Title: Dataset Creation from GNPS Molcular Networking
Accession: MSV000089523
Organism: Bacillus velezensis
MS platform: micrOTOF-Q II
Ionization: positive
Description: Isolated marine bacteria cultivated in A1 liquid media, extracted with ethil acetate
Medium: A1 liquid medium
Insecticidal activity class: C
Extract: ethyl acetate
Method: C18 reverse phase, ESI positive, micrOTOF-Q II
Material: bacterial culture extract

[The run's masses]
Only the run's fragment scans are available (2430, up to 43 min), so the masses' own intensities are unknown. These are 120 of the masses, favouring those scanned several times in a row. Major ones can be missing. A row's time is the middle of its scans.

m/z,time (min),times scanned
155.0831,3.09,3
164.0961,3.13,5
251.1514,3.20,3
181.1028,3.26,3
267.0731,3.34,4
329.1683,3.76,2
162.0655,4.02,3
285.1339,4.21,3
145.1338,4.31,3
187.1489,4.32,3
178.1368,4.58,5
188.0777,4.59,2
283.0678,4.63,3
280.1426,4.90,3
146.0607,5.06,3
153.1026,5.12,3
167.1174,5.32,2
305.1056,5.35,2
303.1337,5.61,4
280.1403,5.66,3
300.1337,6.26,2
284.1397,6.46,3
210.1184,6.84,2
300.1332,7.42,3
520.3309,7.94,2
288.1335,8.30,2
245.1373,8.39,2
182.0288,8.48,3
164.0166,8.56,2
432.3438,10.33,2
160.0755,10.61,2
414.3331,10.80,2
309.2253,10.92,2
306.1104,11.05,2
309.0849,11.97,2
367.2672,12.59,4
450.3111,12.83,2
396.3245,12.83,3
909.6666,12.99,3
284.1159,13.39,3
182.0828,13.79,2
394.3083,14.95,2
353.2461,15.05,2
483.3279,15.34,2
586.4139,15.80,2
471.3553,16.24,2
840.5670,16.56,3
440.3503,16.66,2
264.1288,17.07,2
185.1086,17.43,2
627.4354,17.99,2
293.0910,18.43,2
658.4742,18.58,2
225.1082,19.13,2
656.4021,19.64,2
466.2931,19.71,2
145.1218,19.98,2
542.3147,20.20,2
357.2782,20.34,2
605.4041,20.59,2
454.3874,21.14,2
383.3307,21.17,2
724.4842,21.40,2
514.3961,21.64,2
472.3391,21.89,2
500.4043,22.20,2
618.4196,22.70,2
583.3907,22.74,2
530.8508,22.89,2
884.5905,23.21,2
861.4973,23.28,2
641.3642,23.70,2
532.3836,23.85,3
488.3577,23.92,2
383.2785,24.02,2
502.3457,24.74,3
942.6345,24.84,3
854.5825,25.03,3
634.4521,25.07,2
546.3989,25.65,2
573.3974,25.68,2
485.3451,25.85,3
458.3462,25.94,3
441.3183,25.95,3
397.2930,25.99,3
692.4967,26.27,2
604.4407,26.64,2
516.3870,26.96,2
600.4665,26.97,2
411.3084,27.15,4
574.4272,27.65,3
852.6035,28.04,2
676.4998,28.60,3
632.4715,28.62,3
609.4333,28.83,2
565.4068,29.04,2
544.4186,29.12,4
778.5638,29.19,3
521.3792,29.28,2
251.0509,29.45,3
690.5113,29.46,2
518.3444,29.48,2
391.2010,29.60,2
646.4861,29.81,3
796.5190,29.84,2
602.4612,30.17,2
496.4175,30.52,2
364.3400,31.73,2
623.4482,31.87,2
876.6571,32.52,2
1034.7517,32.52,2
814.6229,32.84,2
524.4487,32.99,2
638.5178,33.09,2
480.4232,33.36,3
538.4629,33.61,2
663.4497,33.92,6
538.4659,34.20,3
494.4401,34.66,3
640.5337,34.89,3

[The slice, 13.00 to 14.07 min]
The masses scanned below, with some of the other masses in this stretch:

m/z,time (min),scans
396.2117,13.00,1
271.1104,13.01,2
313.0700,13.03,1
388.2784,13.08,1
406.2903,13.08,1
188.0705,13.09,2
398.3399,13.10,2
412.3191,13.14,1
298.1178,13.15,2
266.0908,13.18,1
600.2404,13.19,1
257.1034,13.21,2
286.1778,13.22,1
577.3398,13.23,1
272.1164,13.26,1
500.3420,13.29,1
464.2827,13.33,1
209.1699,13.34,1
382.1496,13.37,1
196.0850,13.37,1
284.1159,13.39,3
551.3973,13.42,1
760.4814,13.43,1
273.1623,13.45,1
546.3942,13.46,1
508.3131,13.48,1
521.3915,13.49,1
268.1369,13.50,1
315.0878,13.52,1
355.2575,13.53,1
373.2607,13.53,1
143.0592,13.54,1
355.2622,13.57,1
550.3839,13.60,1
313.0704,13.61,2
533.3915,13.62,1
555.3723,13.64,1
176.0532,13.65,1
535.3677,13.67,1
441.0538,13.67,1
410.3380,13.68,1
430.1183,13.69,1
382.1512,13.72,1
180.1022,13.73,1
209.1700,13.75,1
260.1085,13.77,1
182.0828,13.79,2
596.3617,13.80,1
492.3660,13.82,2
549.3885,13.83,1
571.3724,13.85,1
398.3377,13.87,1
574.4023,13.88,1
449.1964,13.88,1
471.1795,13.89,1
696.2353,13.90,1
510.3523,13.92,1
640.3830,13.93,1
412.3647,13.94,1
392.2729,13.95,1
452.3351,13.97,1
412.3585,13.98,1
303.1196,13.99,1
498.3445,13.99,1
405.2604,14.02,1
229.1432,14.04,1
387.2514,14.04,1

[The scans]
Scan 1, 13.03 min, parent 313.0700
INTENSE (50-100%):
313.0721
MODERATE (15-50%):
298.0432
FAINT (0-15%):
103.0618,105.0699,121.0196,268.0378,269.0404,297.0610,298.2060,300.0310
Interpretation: Ion formula probably C17H13O6+.
Fragment ions:
  313.0721 precursor
  269.0404 C15H9O5+ (loss of C2H4O)

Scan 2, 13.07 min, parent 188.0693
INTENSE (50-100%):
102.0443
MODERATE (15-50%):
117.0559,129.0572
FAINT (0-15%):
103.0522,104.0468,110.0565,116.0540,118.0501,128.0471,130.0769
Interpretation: Precursor loses C2H4O2 to 128.0471. Formula candidates: C11H10NO2+, score 0.60. Assuming C11H10NO2+: peaks explained: 128.0471 C9H6N+, 103.0522 C8H7+.

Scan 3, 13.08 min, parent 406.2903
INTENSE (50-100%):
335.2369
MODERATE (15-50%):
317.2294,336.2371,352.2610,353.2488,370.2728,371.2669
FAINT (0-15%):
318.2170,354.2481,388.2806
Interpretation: Ion formula probably C24H40NO4+.
Candidates for C24H39NO4 [M+H]+, with the chance of each:
  0.18 CC(CCC(N)=O)C1CCC2C3C(=O)CC4CC(O)CCC4(C)C3CC(O)C12C (in silico)
  0.82 other
Fragment ions:
  388.2806 C24H38NO3+ (loss of H2O)
  370.2728 C24H36NO2+ (loss of 2 H2O)
  353.2488 C24H33O2+ (loss of 2 H2O + NH3)
  352.2610 C24H34NO+ (loss of 3 H2O)
  335.2369 C24H31O+

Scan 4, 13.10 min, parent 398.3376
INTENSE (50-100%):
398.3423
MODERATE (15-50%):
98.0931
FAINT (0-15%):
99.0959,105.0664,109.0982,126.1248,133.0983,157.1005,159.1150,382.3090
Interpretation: Composition C27H44NO+; not identified further.

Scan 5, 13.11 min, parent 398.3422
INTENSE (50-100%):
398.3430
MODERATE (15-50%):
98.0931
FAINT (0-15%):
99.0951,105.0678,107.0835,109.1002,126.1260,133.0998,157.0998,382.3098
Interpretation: Composition C27H44NO+; not identified further.

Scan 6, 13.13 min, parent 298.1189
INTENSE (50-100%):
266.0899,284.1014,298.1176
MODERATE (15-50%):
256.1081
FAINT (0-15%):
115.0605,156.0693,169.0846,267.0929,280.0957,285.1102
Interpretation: Ion formula probably C16H16N3O3+.
Fragment ions:
  298.1176 precursor
  284.1014 C15H14N3O3+ (loss of CH2)
  266.0899 C15H12N3O2+ (loss of CH4O)
  256.1081 C14H14N3O2+ (loss of C2H2O)

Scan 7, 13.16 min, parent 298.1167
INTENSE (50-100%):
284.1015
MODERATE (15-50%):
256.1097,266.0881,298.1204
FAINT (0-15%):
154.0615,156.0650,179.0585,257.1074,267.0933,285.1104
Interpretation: Precursor loses CH4O to 266.0881. Formula candidates: C16H16N3O3+, score 0.08.

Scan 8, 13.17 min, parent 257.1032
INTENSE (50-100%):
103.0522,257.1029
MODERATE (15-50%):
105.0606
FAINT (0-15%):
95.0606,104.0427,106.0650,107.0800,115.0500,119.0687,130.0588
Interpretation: Fragments with one fitting formula: 119.0687 C5H11O3+, 95.0606 C5H7N2+. Formula candidates: C13H13N4O2+, score 0.33.

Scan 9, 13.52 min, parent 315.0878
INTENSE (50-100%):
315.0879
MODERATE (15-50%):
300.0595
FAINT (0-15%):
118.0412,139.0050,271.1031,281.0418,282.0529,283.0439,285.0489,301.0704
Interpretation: C17H15O6+; most likely C17H14O6 as [M+H]+. No structure assigned.

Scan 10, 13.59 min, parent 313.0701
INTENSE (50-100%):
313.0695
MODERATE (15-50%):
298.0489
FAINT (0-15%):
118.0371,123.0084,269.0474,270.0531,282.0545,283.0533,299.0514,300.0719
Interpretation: C17H13O6+; most likely C17H12O6 as [M+H]+. No structure assigned.

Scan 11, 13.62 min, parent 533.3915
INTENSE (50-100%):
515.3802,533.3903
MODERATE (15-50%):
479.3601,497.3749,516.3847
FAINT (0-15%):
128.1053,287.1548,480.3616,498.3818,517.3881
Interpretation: C31H53N2O5+; most likely C31H52N2O5 as [M+H]+. No structure assigned. Class: Steroids and steroid derivatives.
Candidates for C31H52N2O5 [M+H]+, with the chance of each:
  0.19 CC(=O)NCCCCCNC(=O)CCC(C)C1CCC2C3C(=O)CC4CC(O)CCC4(C)C3CC(O)C12C (in silico)
  0.81 other
Fragment ions:
  533.3903 precursor
  515.3802 C31H51N2O4+ (loss of H2O)
  497.3749 C31H49N2O3+ (loss of 2 H2O)
  479.3601 C31H47N2O2+ (loss of 3 H2O)
  287.1548 C20H19N2+
  128.1053 C7H14NO+

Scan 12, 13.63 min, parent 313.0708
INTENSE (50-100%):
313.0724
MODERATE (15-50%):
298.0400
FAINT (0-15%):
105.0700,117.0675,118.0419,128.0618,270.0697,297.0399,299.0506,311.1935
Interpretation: Composition C17H13O6+; not identified further.

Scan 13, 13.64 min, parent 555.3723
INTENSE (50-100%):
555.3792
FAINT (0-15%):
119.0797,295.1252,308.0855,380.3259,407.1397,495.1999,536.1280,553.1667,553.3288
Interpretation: Elutes with scan 11, and the two masses fit one molecule, C31H52N2O5, as [M+H]+ there and [M+Na]+ here. The ion is then C31H52N2NaO5+.

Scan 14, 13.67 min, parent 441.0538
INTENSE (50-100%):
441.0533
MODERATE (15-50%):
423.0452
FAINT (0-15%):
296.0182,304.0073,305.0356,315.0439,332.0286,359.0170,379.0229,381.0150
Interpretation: [M+H]+ of C18H12ClF3N4O4: Delafloxacin, Nc1nc(-n2cc(C(=O)O)c(=O)c3cc(F)c(N4CC(O)C4)c(Cl)c32)c(F)cc1F.
Candidates for C18H12ClF3N4O4 [M+H]+, with the chance of each:
  1.00 Delafloxacin, Nc1nc(-n2cc(C(=O)O)c(=O)c3cc(F)c(N4CC(O)C4)c(Cl)c32)c(F)cc1F
  0.00 other
Fragment ions:
  441.0533 precursor
  423.0452 C18H11ClF3N4O3+ (loss of H2O)

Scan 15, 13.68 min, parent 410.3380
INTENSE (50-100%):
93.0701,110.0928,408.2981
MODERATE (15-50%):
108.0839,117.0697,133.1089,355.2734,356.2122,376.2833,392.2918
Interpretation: Fragments with one fitting formula: 93.0701 C7H9+.

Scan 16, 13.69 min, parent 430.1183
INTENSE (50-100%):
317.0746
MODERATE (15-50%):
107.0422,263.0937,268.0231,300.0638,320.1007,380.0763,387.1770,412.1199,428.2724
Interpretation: No confident match or formula.

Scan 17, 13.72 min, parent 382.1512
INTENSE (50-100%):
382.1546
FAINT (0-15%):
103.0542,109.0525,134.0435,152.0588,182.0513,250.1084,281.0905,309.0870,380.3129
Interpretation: Ion formula probably C16H24N5O4S+. A better scan would help confirm this.
Candidates for C16H23N5O4S [M+H]+, with the chance of each:
  0.45 CSc1nc(NCC=C(C)C)c2ncn(C3OC(CO)C(O)C3O)c2n1
  0.55 other
Fragment ions:
  382.1546 precursor
  309.0870 C14H17N2O4S+ (loss of C2H7N3)
  134.0435 C4H8NO4+
  103.0542 C8H7+

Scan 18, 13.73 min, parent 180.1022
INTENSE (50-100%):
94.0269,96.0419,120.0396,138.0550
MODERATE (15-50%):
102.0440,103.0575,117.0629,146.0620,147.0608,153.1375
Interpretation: C10H14NO2+; most likely C10H13NO2 as [M+H]+. No structure assigned. Some main peaks are unassigned, so the spectrum may be mixed.

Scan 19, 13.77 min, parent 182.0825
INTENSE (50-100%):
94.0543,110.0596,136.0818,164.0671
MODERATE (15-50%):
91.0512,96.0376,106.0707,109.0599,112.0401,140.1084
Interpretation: C9H12NO3+; most likely C9H11NO3 as [M+H]+. No structure assigned. Some main peaks are unassigned, so the spectrum may be mixed.

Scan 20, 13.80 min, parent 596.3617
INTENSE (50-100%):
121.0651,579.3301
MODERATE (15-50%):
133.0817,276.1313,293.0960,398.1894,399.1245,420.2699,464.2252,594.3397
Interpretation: Precursor loses NH3 to 579.3301.

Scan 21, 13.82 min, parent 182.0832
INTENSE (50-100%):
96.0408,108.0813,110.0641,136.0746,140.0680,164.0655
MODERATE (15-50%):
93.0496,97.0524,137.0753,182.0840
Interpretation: Ion formula probably C9H12NO3+. A better scan would help confirm this. Some main peaks are unassigned, so the spectrum may be mixed.

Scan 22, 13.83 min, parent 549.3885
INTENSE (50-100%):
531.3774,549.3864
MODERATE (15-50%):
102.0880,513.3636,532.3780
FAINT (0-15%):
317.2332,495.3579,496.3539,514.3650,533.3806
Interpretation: Ion formula probably C31H53N2O6+.
Fragment ions:
  549.3864 precursor
  531.3774 C31H51N2O5+ (loss of H2O)
  513.3636 C31H49N2O4+ (loss of 2 H2O)
  495.3579 C31H47N2O3+ (loss of 3 H2O)

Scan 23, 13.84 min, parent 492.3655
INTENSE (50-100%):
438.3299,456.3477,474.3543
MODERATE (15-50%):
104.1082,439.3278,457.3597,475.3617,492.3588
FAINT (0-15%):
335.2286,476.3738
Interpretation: C29H50NO5+; most likely C29H49NO5 as [M+H]+. No structure assigned. A better scan would help confirm this.
Fragment ions:
  474.3543 C29H48NO4+ (loss of H2O)
  456.3477 C29H46NO3+ (loss of 2 H2O)
  104.1082 C5H14NO+

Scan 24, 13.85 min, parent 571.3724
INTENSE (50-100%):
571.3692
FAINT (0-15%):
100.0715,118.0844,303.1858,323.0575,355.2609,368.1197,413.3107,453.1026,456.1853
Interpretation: Fragments with one fitting formula: 118.0844 C5H12NO2+.

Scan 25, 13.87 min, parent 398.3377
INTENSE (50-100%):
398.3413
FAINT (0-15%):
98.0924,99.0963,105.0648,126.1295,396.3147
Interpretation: Ion formula probably C27H44NO+. A better scan would help confirm this.

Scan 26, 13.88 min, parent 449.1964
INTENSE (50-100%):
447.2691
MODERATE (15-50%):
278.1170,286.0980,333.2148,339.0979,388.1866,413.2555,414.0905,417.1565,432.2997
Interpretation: Ion formula probably C20H33O11+. A better scan would help confirm this. Some main peaks are unassigned, so the spectrum may be mixed.

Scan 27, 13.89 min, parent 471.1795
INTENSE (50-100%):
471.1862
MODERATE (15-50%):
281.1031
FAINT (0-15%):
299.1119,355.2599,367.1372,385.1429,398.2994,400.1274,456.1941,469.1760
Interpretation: Ion formula probably C20H32NaO11+. Another ion of the same compound would help confirm this.

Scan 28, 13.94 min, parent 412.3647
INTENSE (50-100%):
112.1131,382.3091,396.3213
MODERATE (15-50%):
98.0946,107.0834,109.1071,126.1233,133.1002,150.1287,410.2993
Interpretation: Fragments with one fitting formula: 150.1287 C10H16N+, 112.1131 C7H14N+, 98.0946 C6H12N+.

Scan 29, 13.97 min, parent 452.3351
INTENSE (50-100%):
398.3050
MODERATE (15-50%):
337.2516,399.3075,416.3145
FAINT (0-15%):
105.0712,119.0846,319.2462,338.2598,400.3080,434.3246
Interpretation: C26H46NO5+; most likely C26H45NO5 as [M+H]+. No structure assigned.
Fragment ions:
  434.3246 C26H44NO4+ (loss of H2O)
  416.3145 C26H42NO3+ (loss of 2 H2O)
  398.3050 C26H40NO2+ (loss of 3 H2O)
  337.2516 C24H33O+
  319.2462 C17H35O5+ (loss of C9H11N)
  105.0712 C8H9+

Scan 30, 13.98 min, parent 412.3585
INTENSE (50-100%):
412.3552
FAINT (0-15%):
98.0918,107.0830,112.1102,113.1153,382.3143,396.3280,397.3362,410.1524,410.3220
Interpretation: Fragments with one fitting formula: 112.1102 C7H14N+. Formula candidates: C28H46NO+, score 0.23; C25H50NOS+, score 0.10.

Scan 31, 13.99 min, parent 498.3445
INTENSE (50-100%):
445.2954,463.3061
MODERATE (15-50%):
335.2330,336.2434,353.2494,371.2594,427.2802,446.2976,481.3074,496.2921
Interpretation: Ion formula probably C27H48NO7+.
Fragment ions:
  463.3061 C27H43O6+ (loss of H2O + NH3)
  445.2954 C27H41O5+ (loss of 2 H2O + NH3)
  427.2802 C27H39O4+
  371.2594 C24H35O3+
  335.2330 C24H31O+

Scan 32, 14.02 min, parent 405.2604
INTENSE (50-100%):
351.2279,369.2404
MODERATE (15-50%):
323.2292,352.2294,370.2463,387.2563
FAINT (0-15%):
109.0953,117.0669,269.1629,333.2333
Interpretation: Ion formula probably C24H37O5+.
Fragment ions:
  369.2404 C24H33O3+ (loss of 2 H2O)
  351.2279 C24H31O2+ (loss of 3 H2O)

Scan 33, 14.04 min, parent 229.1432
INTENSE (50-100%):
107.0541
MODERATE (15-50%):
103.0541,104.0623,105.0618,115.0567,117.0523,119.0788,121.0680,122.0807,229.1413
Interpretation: Fragments with one fitting formula: 117.0523 C5H9O3+.

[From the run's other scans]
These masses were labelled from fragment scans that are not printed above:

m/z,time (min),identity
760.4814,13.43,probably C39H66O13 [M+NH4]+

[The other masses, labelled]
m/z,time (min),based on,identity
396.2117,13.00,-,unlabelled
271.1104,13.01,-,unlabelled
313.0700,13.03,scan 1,tentatively C17H13O6+
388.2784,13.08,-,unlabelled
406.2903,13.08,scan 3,tentatively C24H40NO4+
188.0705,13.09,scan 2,unlabelled
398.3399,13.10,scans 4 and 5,probably C27H44NO+
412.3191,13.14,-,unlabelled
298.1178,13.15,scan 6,tentatively C16H16N3O3+
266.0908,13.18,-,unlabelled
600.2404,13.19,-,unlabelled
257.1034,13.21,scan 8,unlabelled
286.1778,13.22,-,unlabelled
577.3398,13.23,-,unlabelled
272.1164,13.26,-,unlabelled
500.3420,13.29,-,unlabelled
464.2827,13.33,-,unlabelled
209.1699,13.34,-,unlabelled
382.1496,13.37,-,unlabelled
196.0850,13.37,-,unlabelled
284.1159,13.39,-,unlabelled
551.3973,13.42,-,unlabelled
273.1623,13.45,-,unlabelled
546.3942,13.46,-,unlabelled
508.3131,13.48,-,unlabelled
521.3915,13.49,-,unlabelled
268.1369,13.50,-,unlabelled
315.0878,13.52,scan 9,probably C17H14O6 [M+H]+
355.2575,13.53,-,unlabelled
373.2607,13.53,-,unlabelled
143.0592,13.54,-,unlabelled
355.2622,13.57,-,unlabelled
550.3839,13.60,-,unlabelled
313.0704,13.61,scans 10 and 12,probably C17H12O6 [M+H]+
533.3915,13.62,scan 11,probably C31H52N2O5 [M+H]+
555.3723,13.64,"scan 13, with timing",probably [M+Na]+ of the molecule that gives 533.3915 (C31H52N2O5)
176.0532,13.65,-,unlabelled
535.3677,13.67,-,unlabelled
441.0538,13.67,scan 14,"Delafloxacin, C18H12ClF3N4O4 [M+H]+"
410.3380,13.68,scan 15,unlabelled
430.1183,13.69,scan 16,unlabelled
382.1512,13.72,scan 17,tentatively C16H24N5O4S+
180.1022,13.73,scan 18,probably C10H13NO2 [M+H]+ (the spectrum may be mixed)
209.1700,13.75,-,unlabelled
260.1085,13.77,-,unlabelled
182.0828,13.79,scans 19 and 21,probably C9H11NO3 [M+H]+ (the spectrum may be mixed)
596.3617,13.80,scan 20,unlabelled
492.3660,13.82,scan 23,probably C29H49NO5 [M+H]+
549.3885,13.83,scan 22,tentatively C31H53N2O6+
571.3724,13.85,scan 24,unlabelled
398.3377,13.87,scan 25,tentatively C27H44NO+
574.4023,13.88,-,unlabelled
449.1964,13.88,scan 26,tentatively C20H33O11+ (the spectrum may be mixed)
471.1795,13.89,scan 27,tentatively C20H32NaO11+
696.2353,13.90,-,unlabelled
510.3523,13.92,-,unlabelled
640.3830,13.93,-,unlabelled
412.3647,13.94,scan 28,unlabelled
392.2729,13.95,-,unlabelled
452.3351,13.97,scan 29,probably C26H45NO5 [M+H]+
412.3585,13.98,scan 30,unlabelled
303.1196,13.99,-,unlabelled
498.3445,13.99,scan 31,tentatively C27H48NO7+
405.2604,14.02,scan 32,tentatively C24H37O5+
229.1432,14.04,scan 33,unlabelled
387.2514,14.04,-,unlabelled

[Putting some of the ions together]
- At 13.62 min, 2 masses probably come from one molecule, C31H52N2O5: 533.3915 [M+H]+ and 555.3723 [M+Na]+.